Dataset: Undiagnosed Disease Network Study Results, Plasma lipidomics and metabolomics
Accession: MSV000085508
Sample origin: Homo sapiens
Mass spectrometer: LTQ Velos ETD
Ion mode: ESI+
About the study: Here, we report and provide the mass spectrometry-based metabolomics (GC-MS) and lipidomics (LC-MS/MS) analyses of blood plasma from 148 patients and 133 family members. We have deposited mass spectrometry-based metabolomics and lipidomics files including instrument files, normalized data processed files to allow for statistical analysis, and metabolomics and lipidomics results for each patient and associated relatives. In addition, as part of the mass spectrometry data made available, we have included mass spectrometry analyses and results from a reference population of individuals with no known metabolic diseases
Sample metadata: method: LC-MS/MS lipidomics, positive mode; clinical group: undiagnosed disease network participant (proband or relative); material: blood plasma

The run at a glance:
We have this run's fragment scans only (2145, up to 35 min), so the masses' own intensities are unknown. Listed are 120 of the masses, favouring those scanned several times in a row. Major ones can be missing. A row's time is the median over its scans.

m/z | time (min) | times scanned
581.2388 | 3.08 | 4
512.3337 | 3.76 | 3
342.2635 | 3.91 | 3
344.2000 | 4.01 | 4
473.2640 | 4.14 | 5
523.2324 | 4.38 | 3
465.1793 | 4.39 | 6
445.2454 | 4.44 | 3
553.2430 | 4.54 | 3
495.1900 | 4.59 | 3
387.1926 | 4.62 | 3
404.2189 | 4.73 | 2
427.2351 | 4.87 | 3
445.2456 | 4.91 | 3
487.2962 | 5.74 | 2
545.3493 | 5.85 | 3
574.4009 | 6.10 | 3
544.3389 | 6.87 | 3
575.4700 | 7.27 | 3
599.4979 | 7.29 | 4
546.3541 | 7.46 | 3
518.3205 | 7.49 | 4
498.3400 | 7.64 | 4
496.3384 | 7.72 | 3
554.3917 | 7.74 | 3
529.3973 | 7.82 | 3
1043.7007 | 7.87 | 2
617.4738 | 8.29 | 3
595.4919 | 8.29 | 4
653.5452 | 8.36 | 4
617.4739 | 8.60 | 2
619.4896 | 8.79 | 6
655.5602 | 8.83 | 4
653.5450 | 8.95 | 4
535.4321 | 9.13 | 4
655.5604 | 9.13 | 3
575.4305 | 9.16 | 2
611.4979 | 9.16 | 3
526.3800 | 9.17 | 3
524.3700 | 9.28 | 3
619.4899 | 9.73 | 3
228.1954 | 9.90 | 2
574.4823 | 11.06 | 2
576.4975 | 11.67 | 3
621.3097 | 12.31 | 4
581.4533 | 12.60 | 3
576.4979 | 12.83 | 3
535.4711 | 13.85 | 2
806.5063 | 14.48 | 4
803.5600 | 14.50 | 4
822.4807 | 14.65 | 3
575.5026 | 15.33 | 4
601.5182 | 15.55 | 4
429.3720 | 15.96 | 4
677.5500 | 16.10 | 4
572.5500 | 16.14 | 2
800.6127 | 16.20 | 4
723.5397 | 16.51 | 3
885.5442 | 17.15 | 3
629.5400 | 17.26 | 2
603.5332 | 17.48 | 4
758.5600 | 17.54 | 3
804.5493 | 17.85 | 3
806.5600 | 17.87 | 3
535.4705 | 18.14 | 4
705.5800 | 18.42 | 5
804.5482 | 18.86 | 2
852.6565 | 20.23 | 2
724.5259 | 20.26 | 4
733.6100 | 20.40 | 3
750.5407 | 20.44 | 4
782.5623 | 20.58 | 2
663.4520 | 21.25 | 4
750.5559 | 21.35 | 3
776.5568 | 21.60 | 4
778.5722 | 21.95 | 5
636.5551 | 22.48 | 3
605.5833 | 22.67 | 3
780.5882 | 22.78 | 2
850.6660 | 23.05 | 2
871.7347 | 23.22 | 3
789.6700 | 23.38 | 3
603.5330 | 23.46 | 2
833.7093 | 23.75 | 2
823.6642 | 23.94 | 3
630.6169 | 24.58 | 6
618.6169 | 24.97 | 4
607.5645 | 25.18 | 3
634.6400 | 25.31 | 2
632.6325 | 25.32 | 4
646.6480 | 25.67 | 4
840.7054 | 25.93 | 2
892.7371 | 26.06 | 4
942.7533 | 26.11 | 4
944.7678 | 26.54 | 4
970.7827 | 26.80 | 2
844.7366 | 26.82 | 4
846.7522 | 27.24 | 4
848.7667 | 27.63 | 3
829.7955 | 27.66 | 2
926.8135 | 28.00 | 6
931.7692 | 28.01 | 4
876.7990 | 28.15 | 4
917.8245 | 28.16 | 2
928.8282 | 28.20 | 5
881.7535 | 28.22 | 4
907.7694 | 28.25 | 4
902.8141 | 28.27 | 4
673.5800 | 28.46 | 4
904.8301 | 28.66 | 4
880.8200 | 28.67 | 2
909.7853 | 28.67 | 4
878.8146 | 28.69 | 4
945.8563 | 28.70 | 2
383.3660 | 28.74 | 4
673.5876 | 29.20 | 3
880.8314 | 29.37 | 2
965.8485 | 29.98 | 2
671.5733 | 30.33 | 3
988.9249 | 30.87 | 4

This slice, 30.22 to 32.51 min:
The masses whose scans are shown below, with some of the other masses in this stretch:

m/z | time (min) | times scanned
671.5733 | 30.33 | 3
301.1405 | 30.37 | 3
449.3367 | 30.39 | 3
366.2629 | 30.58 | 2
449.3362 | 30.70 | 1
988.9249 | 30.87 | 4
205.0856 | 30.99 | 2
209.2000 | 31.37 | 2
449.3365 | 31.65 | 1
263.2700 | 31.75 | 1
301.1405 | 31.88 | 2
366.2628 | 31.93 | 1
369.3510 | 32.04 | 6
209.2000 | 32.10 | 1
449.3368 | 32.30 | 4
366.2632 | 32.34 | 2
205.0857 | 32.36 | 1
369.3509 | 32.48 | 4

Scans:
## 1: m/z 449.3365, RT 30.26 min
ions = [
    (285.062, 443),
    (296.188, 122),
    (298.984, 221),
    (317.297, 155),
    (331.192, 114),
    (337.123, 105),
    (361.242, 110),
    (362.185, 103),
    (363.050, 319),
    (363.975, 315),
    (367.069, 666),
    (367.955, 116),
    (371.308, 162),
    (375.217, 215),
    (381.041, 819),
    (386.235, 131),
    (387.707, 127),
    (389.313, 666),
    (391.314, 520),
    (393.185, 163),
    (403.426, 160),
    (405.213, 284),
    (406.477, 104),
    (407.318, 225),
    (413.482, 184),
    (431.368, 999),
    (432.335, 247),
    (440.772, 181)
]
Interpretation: Ion formula probably C26H45N2O4+. This scan alone may not settle the call. Much of the strong signal is not assigned to this ion.

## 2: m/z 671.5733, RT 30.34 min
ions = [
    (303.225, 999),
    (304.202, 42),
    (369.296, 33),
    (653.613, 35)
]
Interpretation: Ion formula C45H76NaO2+; adduct and structure open. This scan alone may not settle the call. Much of the strong signal is not assigned to this ion.

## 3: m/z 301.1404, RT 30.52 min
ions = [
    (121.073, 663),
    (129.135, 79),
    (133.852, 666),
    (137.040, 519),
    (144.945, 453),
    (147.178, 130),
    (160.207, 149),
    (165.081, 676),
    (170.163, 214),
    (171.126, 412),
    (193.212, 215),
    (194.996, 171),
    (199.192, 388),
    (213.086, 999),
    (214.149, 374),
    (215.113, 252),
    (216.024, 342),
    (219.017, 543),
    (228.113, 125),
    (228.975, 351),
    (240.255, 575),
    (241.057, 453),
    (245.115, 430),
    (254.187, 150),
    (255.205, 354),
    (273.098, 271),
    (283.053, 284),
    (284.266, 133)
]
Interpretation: Ion formula probably C16H22NaO4+. This scan alone may not settle the call.

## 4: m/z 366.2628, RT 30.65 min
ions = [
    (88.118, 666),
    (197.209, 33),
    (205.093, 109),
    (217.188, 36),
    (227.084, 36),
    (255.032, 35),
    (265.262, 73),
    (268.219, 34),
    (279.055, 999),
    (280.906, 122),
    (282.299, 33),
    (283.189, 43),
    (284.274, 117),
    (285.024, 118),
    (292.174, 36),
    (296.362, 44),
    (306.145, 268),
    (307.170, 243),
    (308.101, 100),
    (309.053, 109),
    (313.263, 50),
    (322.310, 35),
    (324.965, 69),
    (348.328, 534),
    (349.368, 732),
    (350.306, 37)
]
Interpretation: Ion formula C21H36NO4+; adduct and structure open. This scan alone may not settle the call. Much of the strong signal is not assigned to this ion.

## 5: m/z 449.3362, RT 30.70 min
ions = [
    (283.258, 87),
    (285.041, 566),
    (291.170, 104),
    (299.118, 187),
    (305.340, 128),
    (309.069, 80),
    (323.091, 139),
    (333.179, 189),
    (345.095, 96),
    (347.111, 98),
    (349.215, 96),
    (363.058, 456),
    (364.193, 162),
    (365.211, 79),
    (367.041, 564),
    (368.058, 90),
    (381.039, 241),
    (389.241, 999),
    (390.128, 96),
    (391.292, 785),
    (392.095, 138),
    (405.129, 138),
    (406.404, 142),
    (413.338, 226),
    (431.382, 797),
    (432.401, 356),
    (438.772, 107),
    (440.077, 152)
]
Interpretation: Ion formula probably C26H45N2O4+. This scan alone may not settle the call. Much of the strong signal is not assigned to this ion.

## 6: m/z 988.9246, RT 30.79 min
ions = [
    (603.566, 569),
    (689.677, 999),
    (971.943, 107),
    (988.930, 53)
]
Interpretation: Ion formula probably C63H122NO6+.
Fragment ions:
689.677 C46H89O3+
988.930 precursor

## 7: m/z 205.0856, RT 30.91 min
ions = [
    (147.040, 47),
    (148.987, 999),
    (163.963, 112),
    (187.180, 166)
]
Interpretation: Ion formula probably C12H13O3+. This scan alone may not settle the call. Much of the strong signal is not assigned to this ion.

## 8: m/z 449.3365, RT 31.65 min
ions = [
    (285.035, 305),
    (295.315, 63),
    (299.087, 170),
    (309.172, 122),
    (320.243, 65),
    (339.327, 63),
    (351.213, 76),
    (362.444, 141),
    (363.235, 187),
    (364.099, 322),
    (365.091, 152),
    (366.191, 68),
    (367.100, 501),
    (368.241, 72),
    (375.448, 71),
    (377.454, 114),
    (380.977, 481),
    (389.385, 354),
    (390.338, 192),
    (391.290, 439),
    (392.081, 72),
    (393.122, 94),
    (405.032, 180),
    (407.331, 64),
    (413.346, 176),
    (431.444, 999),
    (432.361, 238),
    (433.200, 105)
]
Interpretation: Ion formula probably C26H45N2O4+. This scan alone may not settle the call. Much of the strong signal is not assigned to this ion.

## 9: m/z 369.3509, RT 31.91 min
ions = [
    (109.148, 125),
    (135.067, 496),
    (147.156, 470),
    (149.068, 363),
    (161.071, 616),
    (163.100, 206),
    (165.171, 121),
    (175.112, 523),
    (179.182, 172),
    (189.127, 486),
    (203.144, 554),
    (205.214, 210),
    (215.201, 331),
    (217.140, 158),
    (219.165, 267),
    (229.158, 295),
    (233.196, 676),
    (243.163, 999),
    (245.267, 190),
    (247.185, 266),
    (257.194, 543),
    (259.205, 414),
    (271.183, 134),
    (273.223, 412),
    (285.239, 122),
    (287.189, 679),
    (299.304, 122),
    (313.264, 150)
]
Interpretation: Ion formula C27H45+; adduct and structure open. This scan alone may not settle the call. Much of the strong signal is not assigned to this ion.

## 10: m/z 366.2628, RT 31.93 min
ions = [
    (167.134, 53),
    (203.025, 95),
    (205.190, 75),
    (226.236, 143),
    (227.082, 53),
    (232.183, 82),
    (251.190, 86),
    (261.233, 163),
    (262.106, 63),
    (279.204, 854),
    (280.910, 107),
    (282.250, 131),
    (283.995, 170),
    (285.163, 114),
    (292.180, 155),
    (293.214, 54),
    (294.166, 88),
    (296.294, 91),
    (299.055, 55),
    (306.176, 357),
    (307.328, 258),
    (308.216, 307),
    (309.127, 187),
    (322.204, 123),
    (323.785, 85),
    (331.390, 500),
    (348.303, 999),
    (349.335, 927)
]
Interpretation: Ion formula probably C21H36NO4+. This scan alone may not settle the call. Much of the strong signal is not assigned to this ion.

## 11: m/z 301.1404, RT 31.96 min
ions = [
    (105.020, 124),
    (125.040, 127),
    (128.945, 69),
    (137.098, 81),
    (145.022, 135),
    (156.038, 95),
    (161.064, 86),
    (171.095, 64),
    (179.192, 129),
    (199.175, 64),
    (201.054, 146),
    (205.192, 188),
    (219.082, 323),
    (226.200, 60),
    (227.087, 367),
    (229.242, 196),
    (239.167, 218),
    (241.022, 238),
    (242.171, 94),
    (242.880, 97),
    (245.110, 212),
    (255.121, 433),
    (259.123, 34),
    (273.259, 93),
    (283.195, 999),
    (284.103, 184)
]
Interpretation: Ion formula probably C16H22NaO4+. This scan alone may not settle the call. Much of the strong signal is not assigned to this ion.

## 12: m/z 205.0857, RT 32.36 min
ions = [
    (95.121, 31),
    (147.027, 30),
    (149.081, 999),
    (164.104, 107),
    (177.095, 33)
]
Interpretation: Ion formula probably C12H13O3+. This scan alone may not settle the call. Much of the strong signal is not assigned to this ion.

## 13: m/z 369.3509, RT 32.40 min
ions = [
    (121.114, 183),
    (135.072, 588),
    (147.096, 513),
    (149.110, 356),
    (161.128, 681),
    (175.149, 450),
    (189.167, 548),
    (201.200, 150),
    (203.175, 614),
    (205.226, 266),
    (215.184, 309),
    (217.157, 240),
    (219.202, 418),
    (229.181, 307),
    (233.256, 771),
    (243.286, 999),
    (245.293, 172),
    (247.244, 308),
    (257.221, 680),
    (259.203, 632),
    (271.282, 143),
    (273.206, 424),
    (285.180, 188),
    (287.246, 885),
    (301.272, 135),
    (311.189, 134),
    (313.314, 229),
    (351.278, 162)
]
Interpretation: Ion formula C27H45+; adduct and structure open. This scan alone may not settle the call. Much of the strong signal is not assigned to this ion.

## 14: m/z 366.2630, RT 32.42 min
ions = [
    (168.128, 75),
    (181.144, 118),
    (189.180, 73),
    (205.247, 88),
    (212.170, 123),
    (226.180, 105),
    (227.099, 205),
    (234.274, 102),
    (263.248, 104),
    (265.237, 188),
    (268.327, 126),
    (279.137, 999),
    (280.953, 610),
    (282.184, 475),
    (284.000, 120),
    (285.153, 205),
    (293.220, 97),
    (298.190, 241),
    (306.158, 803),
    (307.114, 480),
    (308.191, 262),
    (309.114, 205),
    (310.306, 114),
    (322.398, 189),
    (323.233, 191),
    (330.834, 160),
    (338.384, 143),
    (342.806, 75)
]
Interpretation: Ion formula probably C21H36NO4+. This scan alone may not settle the call. Much of the strong signal is not assigned to this ion.

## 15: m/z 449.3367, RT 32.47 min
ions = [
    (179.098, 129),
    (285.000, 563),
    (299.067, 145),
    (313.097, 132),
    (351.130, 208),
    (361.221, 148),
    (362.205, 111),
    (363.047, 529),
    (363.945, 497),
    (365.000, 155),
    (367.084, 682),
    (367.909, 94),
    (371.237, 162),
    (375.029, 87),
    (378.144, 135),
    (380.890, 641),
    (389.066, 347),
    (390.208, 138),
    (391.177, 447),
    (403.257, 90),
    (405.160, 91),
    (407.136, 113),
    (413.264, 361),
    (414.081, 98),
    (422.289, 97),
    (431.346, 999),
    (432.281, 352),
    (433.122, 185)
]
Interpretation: Ion formula probably C26H45N2O4+. This scan alone may not settle the call. Much of the strong signal is not assigned to this ion.

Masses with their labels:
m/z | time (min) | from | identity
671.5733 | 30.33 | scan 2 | probably C45H76NaO2+ (the spectrum may be mixed)
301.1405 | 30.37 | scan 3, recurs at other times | tentatively C16H22NaO4+ (perhaps background, or a peak's tail)
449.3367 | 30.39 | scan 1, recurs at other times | tentatively C26H45N2O4+ (the spectrum may be mixed) (perhaps background, or a peak's tail)
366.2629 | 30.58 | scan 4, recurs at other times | probably C21H36NO4+ (the spectrum may be mixed) (perhaps background, or a peak's tail)
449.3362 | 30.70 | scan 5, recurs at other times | tentatively C26H45N2O4+ (the spectrum may be mixed) (perhaps background, or a peak's tail)
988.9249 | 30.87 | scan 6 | tentatively C63H122NO6+
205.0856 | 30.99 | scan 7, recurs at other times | tentatively C12H13O3+ (the spectrum may be mixed) (perhaps background, or a peak's tail)
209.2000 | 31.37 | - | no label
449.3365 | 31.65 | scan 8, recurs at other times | tentatively C26H45N2O4+ (the spectrum may be mixed) (perhaps background, or a peak's tail)
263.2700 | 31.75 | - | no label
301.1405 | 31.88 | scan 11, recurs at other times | tentatively C16H22NaO4+ (the spectrum may be mixed) (perhaps background, or a peak's tail)
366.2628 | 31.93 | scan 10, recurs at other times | tentatively C21H36NO4+ (the spectrum may be mixed) (perhaps background, or a peak's tail)
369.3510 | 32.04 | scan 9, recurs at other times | probably C27H45+ (the spectrum may be mixed) (perhaps background, or a peak's tail)
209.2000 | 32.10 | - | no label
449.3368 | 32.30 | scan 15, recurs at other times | tentatively C26H45N2O4+ (the spectrum may be mixed) (perhaps background, or a peak's tail)
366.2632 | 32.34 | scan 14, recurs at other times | tentatively C21H36NO4+ (the spectrum may be mixed) (perhaps background, or a peak's tail)
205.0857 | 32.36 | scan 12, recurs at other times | tentatively C12H13O3+ (the spectrum may be mixed) (perhaps background, or a peak's tail)
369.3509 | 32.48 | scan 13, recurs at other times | probably C27H45+ (the spectrum may be mixed) (perhaps background, or a peak's tail)